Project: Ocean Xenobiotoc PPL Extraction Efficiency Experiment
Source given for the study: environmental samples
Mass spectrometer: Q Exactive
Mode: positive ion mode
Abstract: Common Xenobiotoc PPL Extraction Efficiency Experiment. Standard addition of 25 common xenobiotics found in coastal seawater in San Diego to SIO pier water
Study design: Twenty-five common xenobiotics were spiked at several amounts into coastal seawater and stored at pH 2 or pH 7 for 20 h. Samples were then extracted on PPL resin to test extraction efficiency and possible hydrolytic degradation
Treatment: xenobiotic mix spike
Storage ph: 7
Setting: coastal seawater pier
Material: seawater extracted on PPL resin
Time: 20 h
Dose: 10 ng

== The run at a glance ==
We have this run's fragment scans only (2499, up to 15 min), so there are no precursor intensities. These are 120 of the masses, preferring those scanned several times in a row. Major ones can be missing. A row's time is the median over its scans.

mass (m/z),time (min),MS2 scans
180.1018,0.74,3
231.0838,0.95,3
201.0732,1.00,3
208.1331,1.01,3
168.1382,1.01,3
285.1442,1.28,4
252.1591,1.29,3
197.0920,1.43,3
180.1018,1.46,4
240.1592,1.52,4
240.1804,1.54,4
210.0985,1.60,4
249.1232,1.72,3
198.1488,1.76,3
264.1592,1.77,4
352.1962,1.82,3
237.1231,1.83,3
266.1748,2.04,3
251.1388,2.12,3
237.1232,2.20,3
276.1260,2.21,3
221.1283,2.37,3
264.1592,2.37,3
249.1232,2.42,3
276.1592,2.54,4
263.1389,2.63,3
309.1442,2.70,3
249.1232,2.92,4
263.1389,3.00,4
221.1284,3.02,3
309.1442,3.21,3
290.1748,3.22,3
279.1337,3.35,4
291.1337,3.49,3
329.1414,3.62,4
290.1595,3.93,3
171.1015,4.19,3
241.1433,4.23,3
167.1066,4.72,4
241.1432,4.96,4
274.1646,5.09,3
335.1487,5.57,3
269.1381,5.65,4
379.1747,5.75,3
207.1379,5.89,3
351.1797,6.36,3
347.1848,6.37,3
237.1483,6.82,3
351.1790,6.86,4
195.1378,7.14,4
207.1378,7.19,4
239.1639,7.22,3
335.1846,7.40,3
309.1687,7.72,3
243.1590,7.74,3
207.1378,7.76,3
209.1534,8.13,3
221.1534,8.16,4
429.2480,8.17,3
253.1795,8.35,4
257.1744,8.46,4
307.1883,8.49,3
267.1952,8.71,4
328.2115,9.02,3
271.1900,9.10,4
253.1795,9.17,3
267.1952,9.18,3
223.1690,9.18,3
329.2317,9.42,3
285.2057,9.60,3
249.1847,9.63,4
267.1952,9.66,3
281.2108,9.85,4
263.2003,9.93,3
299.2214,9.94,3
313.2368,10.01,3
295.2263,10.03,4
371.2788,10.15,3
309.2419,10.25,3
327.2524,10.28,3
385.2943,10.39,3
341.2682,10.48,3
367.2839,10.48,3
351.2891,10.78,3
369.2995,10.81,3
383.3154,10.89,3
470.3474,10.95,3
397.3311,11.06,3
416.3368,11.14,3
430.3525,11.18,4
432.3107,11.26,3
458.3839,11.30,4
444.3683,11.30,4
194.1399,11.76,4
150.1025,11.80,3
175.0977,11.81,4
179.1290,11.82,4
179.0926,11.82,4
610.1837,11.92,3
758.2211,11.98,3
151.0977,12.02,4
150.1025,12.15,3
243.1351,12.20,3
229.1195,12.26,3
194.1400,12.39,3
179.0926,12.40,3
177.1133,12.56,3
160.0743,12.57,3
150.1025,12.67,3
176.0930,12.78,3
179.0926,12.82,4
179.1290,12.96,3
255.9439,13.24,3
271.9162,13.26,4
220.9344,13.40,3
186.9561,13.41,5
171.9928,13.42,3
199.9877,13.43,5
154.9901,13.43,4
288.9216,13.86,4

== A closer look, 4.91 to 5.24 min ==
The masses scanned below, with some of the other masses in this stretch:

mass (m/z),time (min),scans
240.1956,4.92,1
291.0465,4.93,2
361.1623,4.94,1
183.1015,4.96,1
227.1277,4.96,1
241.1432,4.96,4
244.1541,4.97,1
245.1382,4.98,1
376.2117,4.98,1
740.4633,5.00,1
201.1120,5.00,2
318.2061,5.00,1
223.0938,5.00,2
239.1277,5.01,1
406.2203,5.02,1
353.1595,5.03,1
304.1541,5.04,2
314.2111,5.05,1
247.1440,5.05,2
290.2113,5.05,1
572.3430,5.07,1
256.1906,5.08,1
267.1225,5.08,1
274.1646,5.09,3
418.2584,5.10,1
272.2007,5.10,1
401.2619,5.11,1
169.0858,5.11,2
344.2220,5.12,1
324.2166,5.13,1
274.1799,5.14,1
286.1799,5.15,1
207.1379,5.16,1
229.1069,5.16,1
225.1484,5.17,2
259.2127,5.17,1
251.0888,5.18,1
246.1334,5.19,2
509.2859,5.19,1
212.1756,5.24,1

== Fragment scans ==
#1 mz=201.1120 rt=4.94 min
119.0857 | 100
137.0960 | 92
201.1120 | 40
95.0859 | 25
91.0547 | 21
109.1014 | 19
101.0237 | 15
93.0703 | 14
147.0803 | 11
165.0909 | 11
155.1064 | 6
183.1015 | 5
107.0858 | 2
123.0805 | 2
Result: Composition C10H17O4+; not identified further. (p = 1.00).
Peak formulas, by exact mass: 91.0547 C7H7+ | 93.0703 C7H9+ | 95.0859 C7H11+ | 101.0237 C4H5O3+ | 109.1014 C8H13+ (loss of C2H4O4) | 119.0857 C9H11+ | 137.0960 C9H13O+ (loss of CH2O2 + H2O) | 147.0803 C10H11O+ (loss of 3 H2O) | 155.1064 C9H15O2+ (loss of CH2O2) | 165.0909 C10H13O2+ (loss of 2 H2O) | 183.1015 C10H15O3+ (loss of H2O) | 201.1120 C10H17O4+ precursor

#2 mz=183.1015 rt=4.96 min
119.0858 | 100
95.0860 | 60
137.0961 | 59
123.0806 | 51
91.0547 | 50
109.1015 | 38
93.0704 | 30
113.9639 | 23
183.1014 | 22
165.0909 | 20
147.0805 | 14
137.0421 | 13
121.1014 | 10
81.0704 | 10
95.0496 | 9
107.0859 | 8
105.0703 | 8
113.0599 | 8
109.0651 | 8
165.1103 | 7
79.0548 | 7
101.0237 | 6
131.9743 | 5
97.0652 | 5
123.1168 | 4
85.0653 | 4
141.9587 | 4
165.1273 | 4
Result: Composition C10H15O3+; not identified further. (p = 1.00).
Peak formulas, by exact mass: 79.0548 C6H7+ | 81.0704 C6H9+ | 85.0653 C5H9O+ (loss of C5H6O2) | 91.0547 C7H7+ (loss of C3H8O3) | 93.0704 C7H9+ (loss of C3H6O3) | 95.0496 C6H7O+ (loss of C4H8O2) | 95.0860 C7H11+ (loss of C3H4O3) | 97.0652 C6H9O+ (loss of C4H6O2) | 101.0237 C4H5O3+ (loss of C6H10) | 105.0703 C8H9+ (loss of C2H6O3) | 107.0859 C8H11+ (loss of C2H4O3) | 109.0651 C7H9O+ (loss of C3H6O2) | 109.1015 C8H13+ (loss of C2H2O3) | 113.0599 C6H9O2+ (loss of C4H6O) | 119.0858 C9H11+ (loss of CH2O2 + H2O) | 137.0961 C9H13O+ (loss of CH2O2) | 147.0805 C10H11O+ (loss of 2 H2O) | 165.0909 C10H13O2+ (loss of H2O) | 183.1014 C10H15O3+ precursor

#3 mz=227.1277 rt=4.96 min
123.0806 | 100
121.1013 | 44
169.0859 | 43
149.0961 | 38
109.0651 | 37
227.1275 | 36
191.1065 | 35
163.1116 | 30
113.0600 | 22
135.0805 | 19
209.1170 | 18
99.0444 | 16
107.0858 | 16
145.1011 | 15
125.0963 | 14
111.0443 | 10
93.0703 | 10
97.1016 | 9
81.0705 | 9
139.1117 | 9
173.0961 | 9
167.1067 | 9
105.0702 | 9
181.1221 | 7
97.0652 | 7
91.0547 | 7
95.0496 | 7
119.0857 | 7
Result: Composition C12H19O4+; not identified further. (p = 1.00).
Peak formulas, by exact mass: 81.0705 C6H9+ | 91.0547 C7H7+ | 93.0703 C7H9+ | 95.0496 C6H7O+ | 97.0652 C6H9O+ | 97.1016 C7H13+ | 99.0444 C5H7O2+ | 105.0702 C8H9+ | 107.0858 C8H11+ | 109.0651 C7H9O+ | 111.0443 C6H7O2+ | 113.0600 C6H9O2+ | 119.0857 C9H11+ | 125.0963 C8H13O+ | 135.0805 C9H11O+ (loss of C3H8O3) | 139.1117 C9H15O+ (loss of C3H4O3) | 145.1011 C11H13+ | 149.0961 C10H13O+ (loss of C2H6O3) | 163.1116 C11H15O+ (loss of CH2O2 + H2O) | 167.1067 C10H15O2+ (loss of C2H4O2) | 169.0859 C9H13O3+ (loss of C3H6O) | 173.0961 C12H13O+ (loss of 3 H2O) | 181.1221 C11H17O2+ (loss of CH2O2) | 191.1065 C12H15O2+ (loss of 2 H2O) | 209.1170 C12H17O3+ (loss of H2O) | 227.1275 C12H19O4+ precursor

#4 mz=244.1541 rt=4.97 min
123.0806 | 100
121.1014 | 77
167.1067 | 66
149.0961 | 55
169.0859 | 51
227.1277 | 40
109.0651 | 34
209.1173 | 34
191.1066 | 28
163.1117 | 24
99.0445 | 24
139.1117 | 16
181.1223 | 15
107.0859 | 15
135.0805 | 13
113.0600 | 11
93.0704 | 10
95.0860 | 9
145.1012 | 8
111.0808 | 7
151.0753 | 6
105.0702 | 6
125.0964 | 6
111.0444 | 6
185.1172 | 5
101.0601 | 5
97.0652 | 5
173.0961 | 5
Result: Composition C12H22NO4+; not identified further. (p = 1.00).
Peak formulas, by exact mass: 93.0704 C7H9+ | 95.0860 C7H11+ | 97.0652 C6H9O+ | 99.0445 C5H7O2+ | 101.0601 C5H9O2+ | 105.0702 C8H9+ | 107.0859 C8H11+ | 109.0651 C7H9O+ | 111.0444 C6H7O2+ | 111.0808 C7H11O+ | 113.0600 C6H9O2+ | 125.0964 C8H13O+ | 135.0805 C9H11O+ | 139.1117 C9H15O+ | 145.1012 C11H13+ | 149.0961 C10H13O+ | 151.0753 C9H11O2+ | 163.1117 C11H15O+ | 167.1067 C10H15O2+ (loss of C2H7NO2) | 169.0859 C9H13O3+ (loss of C3H9NO) | 173.0961 C12H13O+ | 181.1223 C11H17O2+ (loss of CH5NO2) | 185.1172 C10H17O3+ (loss of C2H5NO) | 191.1066 C12H15O2+ (loss of 2 H2O + NH3) | 209.1173 C12H17O3+ (loss of H2O + NH3) | 227.1277 C12H19O4+ (loss of NH3)

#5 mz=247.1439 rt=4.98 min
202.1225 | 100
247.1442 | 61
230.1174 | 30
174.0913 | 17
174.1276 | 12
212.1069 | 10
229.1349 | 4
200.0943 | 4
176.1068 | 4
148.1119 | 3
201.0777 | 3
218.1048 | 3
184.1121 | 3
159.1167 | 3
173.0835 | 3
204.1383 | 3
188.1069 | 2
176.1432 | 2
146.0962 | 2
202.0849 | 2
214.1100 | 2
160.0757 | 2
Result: Composition C14H19N2O2+; not identified further. (p = 1.00).
Peak formulas, by exact mass: 174.0913 C11H12NO+ (loss of C3H7NO) | 174.1276 C12H16N+ (loss of C2H3NO2) | 202.1225 C13H16NO+ (loss of CH3NO) | 212.1069 C14H14NO+ (loss of H2O + NH3) | 230.1174 C14H16NO2+ (loss of NH3) | 247.1442 C14H19N2O2+ precursor

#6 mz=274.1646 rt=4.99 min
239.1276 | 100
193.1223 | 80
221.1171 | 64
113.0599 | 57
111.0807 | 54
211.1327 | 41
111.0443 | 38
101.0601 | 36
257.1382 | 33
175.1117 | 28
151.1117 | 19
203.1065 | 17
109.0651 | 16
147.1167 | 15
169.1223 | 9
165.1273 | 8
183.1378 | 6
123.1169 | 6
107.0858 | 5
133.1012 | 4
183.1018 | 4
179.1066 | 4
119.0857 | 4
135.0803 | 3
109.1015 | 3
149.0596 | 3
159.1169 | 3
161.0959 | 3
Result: Composition C13H24NO5+; not identified further. (p = 1.00).
Peak formulas, by exact mass: 101.0601 C5H9O2+ | 107.0858 C8H11+ | 109.0651 C7H9O+ | 111.0443 C6H7O2+ | 111.0807 C7H11O+ | 113.0599 C6H9O2+ | 123.1169 C9H15+ | 147.1167 C11H15+ | 151.1117 C10H15O+ | 165.1273 C11H17O+ | 169.1223 C10H17O2+ | 175.1117 C12H15O+ | 183.1018 C10H15O3+ (loss of C3H9NO2) | 183.1378 C11H19O2+ (loss of C2H5NO3) | 193.1223 C12H17O2+ | 203.1065 C13H15O2+ | 211.1327 C12H19O3+ (loss of CH5NO2) | 221.1171 C13H17O3+ (loss of 2 H2O + NH3) | 239.1276 C13H19O4+ (loss of H2O + NH3) | 257.1382 C13H21O5+ (loss of NH3)

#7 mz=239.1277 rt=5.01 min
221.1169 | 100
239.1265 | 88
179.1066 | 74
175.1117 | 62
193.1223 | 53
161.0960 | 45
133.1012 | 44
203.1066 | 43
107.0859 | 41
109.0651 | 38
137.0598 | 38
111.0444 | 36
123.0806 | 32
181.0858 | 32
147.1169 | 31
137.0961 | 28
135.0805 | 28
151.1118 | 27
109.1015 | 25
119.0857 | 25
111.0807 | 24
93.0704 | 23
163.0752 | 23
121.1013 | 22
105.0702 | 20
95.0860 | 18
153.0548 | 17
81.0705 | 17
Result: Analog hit: artemisinin | CC1CCC2C(C)C(=O)OC3OC4(C)CCC1C32OO4 | [M+H-H2O]+ | delta -26.0157 | -C2H2. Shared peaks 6, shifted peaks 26. That gives C13H19O4+. The link is tentative.
Peak formulas, by exact mass: 81.0705 C6H9+ | 93.0704 C7H9+ | 95.0860 C7H11+ | 105.0702 C8H9+ | 107.0859 C8H11+ | 109.0651 C7H9O+ | 119.0857 C9H11+ | 135.0805 C9H11O+ | 137.0961 C9H13O+ | 147.1169 C11H15+ (loss of C2H4O4) | 151.1118 C10H15O+ (loss of C3H4O3) | 161.0960 C11H13O+ (loss of C2H6O3) | 163.0752 C10H11O2+ (loss of C3H8O2) | 175.1117 C12H15O+ (loss of CH2O2 + H2O) | 179.1066 C11H15O2+ (loss of C2H4O2) | 181.0858 C10H13O3+ (loss of C3H6O) | 193.1223 C12H17O2+ (loss of CH2O2) | 203.1066 C13H15O2+ (loss of 2 H2O) | 221.1169 C13H17O3+ (loss of H2O) | 239.1265 C13H19O4+ precursor

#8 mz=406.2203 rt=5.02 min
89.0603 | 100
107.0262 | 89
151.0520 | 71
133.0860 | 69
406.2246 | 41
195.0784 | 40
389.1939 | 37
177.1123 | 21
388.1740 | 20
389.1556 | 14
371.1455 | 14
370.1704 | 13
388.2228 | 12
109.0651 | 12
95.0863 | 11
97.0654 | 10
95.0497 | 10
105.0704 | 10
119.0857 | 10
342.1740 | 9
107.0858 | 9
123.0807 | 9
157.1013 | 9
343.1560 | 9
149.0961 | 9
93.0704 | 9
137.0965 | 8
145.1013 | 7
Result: Tentatively OCCOCCOCCOCCOCCOCCOCCOCCCl (C16H33ClO8, [M+NH4]+). This scan alone may not settle the call. (p = 0.62).
Peak formulas, by exact mass: 89.0603 C4H9O2+ | 93.0704 C7H9+ | 95.0497 C6H7O+ | 95.0863 C7H11+ | 97.0654 C6H9O+ | 105.0704 C8H9+ | 107.0262 C4H8ClO+ | 107.0858 C8H11+ | 109.0651 C7H9O+ | 119.0857 C9H11+ | 137.0965 C9H13O+ | 145.1013 C11H13+ | 149.0961 C10H13O+ | 151.0520 C6H12ClO2+ | 157.1013 C12H13+ | 177.1123 C8H17O4+ | 195.0784 C8H16ClO3+ | 389.1939 C16H34ClO8+ (loss of NH3) | 406.2246 C16H37ClNO8+ precursor
Chance of each structure for C16H33ClO8 [M+NH4]+: OCCOCCOCCOCCOCCOCCOCCOCCCl (0.62) | not listed (0.38)

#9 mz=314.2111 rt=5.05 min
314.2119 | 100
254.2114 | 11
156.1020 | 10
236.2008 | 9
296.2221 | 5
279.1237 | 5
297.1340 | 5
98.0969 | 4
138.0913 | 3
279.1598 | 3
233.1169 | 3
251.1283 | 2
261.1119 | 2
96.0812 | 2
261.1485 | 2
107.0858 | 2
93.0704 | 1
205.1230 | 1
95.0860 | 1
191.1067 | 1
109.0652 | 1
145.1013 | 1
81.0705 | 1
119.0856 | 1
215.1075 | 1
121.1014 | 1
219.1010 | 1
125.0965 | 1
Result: Tentative composition C20H28NO2+. This spectrum alone may not be enough to confirm it.

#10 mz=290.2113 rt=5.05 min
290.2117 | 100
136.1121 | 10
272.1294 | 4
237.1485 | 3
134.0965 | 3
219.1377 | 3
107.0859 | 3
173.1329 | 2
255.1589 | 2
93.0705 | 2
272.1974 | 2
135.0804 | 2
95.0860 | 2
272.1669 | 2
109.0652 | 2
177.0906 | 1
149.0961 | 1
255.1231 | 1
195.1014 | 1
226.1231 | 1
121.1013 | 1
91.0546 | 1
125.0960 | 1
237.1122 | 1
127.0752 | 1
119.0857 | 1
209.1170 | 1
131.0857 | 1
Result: Composition C18H28NO2+; not identified further. (p = 0.98).
Peak formulas, by exact mass: 91.0546 C7H7+ | 93.0705 C7H9+ | 95.0860 C7H11+ | 107.0859 C8H11+ | 109.0652 C7H9O+ | 119.0857 C9H11+ | 125.0960 C8H13O+ | 127.0752 C7H11O2+ | 131.0857 C10H11+ | 134.0965 C9H12N+ | 135.0804 C9H11O+ | 136.1121 C9H14N+ | 149.0961 C10H13O+ | 173.1329 C13H17+ | 177.0906 C11H13O2+ | 219.1377 C14H19O2+ (loss of C4H9N) | 290.2117 C18H28NO2+ precursor

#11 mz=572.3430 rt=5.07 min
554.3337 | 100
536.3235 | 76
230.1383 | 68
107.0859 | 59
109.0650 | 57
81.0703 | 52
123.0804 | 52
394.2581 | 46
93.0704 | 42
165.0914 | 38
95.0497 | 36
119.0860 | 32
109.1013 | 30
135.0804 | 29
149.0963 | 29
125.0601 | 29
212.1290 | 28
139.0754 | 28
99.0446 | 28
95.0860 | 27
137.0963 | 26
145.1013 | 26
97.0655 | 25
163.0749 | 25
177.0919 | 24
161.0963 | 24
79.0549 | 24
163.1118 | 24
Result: Tentative composition C29H50NO10+. (p = 0.61).
Peak formulas, by exact mass: 79.0549 C6H7+ | 81.0703 C6H9+ | 93.0704 C7H9+ | 95.0497 C6H7O+ | 95.0860 C7H11+ | 97.0655 C6H9O+ | 99.0446 C5H7O2+ | 107.0859 C8H11+ | 109.0650 C7H9O+ | 109.1013 C8H13+ | 119.0860 C9H11+ | 125.0601 C7H9O2+ | 135.0804 C9H11O+ | 137.0963 C9H13O+ | 139.0754 C8H11O2+ | 145.1013 C11H13+ | 149.0963 C10H13O+ | 161.0963 C11H13O+ | 163.0749 C10H11O2+ | 163.1118 C11H15O+ | 165.0914 C10H13O2+ | 177.0919 C11H13O2+ | 212.1290 C11H18NO3+ | 230.1383 C11H20NO4+ | 536.3235 C29H46NO8+ (loss of 2 H2O) | 554.3337 C29H48NO9+ (loss of H2O)

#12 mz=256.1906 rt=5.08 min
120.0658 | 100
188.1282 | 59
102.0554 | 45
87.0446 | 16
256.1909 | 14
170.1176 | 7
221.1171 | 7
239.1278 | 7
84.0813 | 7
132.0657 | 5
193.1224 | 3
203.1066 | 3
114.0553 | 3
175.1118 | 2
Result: Composition C14H26NO3+; not identified further. (p = 0.99).
Peak formulas, by exact mass: 84.0813 C5H10N+ | 87.0446 C4H7O2+ | 102.0554 C4H8NO2+ | 120.0658 C4H10NO3+ | 132.0657 C5H10NO3+ | 170.1176 C9H16NO2+ (loss of C5H10O) | 188.1282 C9H18NO3+ (loss of C5H8) | 256.1909 C14H26NO3+ precursor

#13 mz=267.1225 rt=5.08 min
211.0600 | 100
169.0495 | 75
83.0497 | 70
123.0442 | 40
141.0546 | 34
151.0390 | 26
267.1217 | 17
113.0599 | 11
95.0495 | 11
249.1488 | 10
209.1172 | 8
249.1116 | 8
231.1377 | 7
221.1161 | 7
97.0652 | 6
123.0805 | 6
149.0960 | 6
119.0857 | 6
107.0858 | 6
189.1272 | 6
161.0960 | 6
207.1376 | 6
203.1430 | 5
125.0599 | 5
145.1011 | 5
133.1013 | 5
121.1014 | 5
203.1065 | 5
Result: Composition C14H19O5+; not identified further. (p = 0.99).
Peak formulas, by exact mass: 83.0497 C5H7O+ | 95.0495 C6H7O+ | 97.0652 C6H9O+ | 107.0858 C8H11+ | 113.0599 C6H9O2+ | 119.0857 C9H11+ | 123.0442 C7H7O2+ | 125.0599 C7H9O2+ | 141.0546 C7H9O3+ | 145.1011 C11H13+ | 149.0960 C10H13O+ | 151.0390 C8H7O3+ | 161.0960 C11H13O+ | 169.0495 C8H9O4+ (loss of C6H10O) | 189.1272 C13H17O+ (loss of CH2O4) | 203.1065 C13H15O2+ (loss of CH2O2 + H2O) | 209.1172 C12H17O3+ (loss of C2H2O2) | 211.0600 C10H11O5+ (loss of C4H8) | 267.1217 C14H19O5+ precursor

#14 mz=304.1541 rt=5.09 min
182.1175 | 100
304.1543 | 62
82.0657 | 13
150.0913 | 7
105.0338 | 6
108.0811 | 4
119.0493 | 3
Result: [M+H]+ of Cocaine (C17H21NO4); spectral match. COC(=O)C1C(OC(=O)c2ccccc2)CC2CCC1N2C.
Peak formulas, by exact mass: 82.0657 C5H8N+ | 105.0338 C7H5O+ benzoyl | 108.0811 C7H10N+ | 119.0493 C8H7O+ | 150.0913 C9H12NO+ | 182.1175 C10H16NO2+ | 304.1543 C17H22NO4+ precursor

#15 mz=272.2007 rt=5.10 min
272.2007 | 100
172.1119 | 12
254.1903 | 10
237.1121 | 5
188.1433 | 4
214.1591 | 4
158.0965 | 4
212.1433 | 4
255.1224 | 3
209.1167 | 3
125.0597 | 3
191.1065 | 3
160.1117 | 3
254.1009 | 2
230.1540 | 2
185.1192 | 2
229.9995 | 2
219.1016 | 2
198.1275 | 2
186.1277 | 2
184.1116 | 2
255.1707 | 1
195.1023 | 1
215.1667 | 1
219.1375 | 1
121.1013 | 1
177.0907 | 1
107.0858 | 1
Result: Composition C18H26NO+; not identified further. (p = 0.99).
Peak formulas, by exact mass: 107.0858 C8H11+ | 158.0965 C11H12N+ | 160.1117 C11H14N+ | 172.1119 C12H14N+ | 184.1116 C13H14N+ (loss of C5H12O) | 186.1277 C13H16N+ (loss of C5H10O) | 188.1433 C13H18N+ (loss of C5H8O) | 198.1275 C14H16N+ (loss of C4H10O) | 212.1433 C15H18N+ (loss of C3H8O) | 214.1591 C15H20N+ (loss of C3H6O) | 215.1667 C15H21N+• | 230.1540 C15H20NO+ (loss of C3H6) | 254.1903 C18H24N+ (loss of H2O) | 272.2007 C18H26NO+ precursor

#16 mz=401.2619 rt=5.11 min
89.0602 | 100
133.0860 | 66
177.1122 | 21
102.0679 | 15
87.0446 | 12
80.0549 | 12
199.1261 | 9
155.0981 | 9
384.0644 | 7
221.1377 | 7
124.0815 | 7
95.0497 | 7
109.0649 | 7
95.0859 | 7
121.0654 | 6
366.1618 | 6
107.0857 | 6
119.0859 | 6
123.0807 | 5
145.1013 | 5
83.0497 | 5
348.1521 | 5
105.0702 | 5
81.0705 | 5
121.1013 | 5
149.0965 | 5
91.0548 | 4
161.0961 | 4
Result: Fragments with one fitting formula: 145.1013 C11H13+, 121.0654 C8H9O+, 119.0859 C9H11+, 109.0649 C7H9O+, 107.0857 C8H11+, 95.0859 C7H11+, 95.0497 C6H7O+, 89.0602 C4H9O2+, 87.0446 C4H7O2+, 83.0497 C5H7O+. Often a marker: 89.0602 (polyethylene glycol unit); isomers are possible. No confident formula. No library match.

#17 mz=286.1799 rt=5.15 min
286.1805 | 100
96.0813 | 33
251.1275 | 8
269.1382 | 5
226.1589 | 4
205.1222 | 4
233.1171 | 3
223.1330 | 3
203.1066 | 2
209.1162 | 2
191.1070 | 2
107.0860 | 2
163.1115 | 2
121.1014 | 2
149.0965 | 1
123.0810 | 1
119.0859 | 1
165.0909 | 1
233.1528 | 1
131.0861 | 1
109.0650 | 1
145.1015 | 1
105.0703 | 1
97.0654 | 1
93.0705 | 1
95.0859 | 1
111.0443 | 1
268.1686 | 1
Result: Tentative composition C18H24NO2+. (p = 0.75).
Peak formulas, by exact mass: 96.0813 C6H10N+ | 107.0860 C8H11+ | 109.0650 C7H9O+ | 119.0859 C9H11+ | 131.0861 C10H11+ | 145.1015 C11H13+ | 149.0965 C10H13O+ | 163.1115 C11H15O+ | 165.0909 C10H13O2+ | 191.1070 C12H15O2+ (loss of C6H9N) | 203.1066 C13H15O2+ (loss of C5H9N) | 205.1222 C13H17O2+ (loss of C5H7N) | 226.1589 C16H20N+ (loss of C2H4O2) | 286.1805 C18H24NO2+ precursor

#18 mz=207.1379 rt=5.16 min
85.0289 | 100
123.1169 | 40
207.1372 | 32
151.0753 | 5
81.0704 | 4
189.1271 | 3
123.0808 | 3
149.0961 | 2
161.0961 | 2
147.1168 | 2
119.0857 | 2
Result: Composition C13H19O2+; not identified further. (p = 1.00).
Peak formulas, by exact mass: 85.0289 C4H5O2+ | 123.1169 C9H15+ (loss of C4H4O2) | 151.0753 C9H11O2+ (loss of C4H8) | 207.1372 C13H19O2+ precursor

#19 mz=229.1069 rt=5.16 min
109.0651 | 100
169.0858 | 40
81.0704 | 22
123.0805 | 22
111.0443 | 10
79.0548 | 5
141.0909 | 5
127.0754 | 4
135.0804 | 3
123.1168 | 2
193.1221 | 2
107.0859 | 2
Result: Likely formula C11H16O5 ([M+H]+, ion C11H17O5+). (p = 0.95).
Peak formulas, by exact mass: 79.0548 C6H7+ | 81.0704 C6H9+ | 109.0651 C7H9O+ | 111.0443 C6H7O2+ | 127.0754 C7H11O2+ | 141.0909 C8H13O2+ (loss of C3H4O3) | 169.0858 C9H13O3+ (loss of C2H4O2)

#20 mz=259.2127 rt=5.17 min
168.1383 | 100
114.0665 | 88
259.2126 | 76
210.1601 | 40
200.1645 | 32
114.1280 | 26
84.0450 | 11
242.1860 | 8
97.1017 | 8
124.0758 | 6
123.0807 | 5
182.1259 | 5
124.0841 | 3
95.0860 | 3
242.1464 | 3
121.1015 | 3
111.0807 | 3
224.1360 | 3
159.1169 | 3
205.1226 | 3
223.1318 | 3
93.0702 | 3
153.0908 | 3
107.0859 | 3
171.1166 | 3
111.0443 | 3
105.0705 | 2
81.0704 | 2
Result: Likely formula C12H26N4O2 ([M+H]+, ion C12H27N4O2+). (p = 0.84). Class: Carboxylic acids and derivatives.
Peak formulas, by exact mass: 84.0450 C4H6NO+ | 97.1017 C7H13+ | 114.0665 C4H8N3O+ | 114.1280 C7H16N+ | 124.0758 C7H10NO+ | 168.1383 C10H18NO+ (loss of C2H9N3O) | 200.1645 C11H22NO2+ (loss of CH5N3) | 210.1601 C11H20N3O+ | 242.1860 C12H24N3O2+ (loss of NH3) | 259.2126 C12H27N4O2+ precursor

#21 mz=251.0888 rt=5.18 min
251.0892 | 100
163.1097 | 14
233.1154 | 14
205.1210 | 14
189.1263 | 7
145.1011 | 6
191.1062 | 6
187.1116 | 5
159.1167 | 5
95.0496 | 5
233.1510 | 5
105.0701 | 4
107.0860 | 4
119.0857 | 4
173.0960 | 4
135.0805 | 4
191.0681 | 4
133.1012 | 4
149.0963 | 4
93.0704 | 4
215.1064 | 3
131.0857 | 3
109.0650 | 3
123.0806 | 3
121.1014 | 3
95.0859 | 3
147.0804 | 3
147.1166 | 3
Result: Elutes with scan 19, and the two masses fit one molecule, C11H16O5, as [M+H]+ there and [M+Na]+ here. That would make the ion C11H16NaO5+.
Peak formulas, by exact mass: 93.0704 C7H9+ | 95.0496 C6H7O+ | 95.0859 C7H11+ | 105.0701 C8H9+ | 107.0860 C8H11+ | 109.0650 C7H9O+ | 119.0857 C9H11+ | 131.0857 C10H11+ | 135.0805 C9H11O+ | 147.0804 C10H11O+ | 149.0963 C10H13O+ | 163.1097 C9H16NaO+ (loss of C2O4) | 191.0681 C9H12NaO3+ (loss of C2H4O2) | 251.0892 C11H16NaO5+ precursor

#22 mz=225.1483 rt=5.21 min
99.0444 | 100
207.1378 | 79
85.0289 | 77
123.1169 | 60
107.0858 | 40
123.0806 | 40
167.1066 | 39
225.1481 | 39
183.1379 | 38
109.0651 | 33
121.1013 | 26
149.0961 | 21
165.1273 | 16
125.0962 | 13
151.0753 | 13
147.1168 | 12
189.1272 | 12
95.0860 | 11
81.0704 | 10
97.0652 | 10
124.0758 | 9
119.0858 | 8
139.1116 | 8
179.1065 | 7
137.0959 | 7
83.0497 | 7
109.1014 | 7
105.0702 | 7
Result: Composition C13H21O3+; not identified further. (p = 1.00).
Peak formulas, by exact mass: 81.0704 C6H9+ | 83.0497 C5H7O+ | 85.0289 C4H5O2+ | 95.0860 C7H11+ | 97.0652 C6H9O+ | 99.0444 C5H7O2+ | 105.0702 C8H9+ | 107.0858 C8H11+ | 109.0651 C7H9O+ | 109.1014 C8H13+ | 119.0858 C9H11+ | 123.1169 C9H15+ | 125.0962 C8H13O+ | 137.0959 C9H13O+ (loss of C4H8O2) | 139.1116 C9H15O+ (loss of C4H6O2) | 147.1168 C11H15+ (loss of C2H6O3) | 149.0961 C10H13O+ (loss of C3H8O2) | 151.0753 C9H11O2+ (loss of C4H10O) | 165.1273 C11H17O+ (loss of C2H4O2) | 167.1066 C10H15O2+ (loss of C3H6O) | 179.1065 C11H15O2+ (loss of C2H6O) | 183.1379 C11H19O2+ (loss of C2H2O) | 189.1272 C13H17O+ (loss of 2 H2O) | 207.1378 C13H19O2+ (loss of H2O) | 225.1481 C13H21O3+ precursor

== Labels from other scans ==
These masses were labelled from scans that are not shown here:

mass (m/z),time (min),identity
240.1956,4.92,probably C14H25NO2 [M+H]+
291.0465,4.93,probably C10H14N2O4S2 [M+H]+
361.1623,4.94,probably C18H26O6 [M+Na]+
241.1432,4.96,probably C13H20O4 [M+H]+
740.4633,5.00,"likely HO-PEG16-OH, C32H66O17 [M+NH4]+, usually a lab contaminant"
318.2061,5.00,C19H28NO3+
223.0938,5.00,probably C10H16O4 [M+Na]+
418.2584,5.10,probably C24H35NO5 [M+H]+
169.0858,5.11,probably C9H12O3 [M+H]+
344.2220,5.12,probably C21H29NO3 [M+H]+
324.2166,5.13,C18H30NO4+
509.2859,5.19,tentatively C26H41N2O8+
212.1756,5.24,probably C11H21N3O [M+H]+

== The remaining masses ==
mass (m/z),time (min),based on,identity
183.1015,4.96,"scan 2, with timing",probably [M+H-H2O]+ of the molecule that gives 223.0938 (C10H16O4)
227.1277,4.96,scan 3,C12H19O4+
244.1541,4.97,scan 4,C12H22NO4+
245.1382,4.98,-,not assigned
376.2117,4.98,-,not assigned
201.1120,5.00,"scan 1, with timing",probably [M+H]+ of the molecule that gives 223.0938 (C10H16O4)
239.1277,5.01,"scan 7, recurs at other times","C13H19O4+ (perhaps background, or a peak's tail)"
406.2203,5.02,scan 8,"tentatively OCCOCCOCCOCCOCCOCCOCCOCCCl, C16H33ClO8 [M+NH4]+, usually a lab contaminant"
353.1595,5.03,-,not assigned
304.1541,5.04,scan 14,"putatively Cocaine, C17H21NO4 [M+H]+"
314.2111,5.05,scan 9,tentatively C20H28NO2+
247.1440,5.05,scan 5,C14H19N2O2+
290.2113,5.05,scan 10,C18H28NO2+
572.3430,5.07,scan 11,tentatively C29H50NO10+
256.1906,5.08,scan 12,C14H26NO3+
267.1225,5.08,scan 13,C14H19O5+
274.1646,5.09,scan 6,C13H24NO5+
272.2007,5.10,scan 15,C18H26NO+
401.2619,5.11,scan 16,not assigned
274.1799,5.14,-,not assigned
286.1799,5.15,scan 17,tentatively C18H24NO2+
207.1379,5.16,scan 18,C13H19O2+
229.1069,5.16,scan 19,probably C11H16O5 [M+H]+
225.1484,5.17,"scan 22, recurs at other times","C13H21O3+ (perhaps background, or a peak's tail)"
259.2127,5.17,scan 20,probably C12H26N4O2 [M+H]+
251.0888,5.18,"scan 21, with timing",probably [M+Na]+ of the molecule that gives 229.1069 (C11H16O5)
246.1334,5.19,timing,probably [M+NH4]+ of the molecule that gives 229.1069 (C11H16O5)

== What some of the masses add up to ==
- At 5.00 min, 3 masses probably come from one molecule, C10H16O4: 223.0938 [M+Na]+, 201.1120 [M+H]+ and 183.1015 [M+H-H2O]+.
- At 5.16 min, 3 masses probably come from one molecule, C11H16O5: 229.1069 [M+H]+, 251.0888 [M+Na]+ and 246.1334 [M+NH4]+.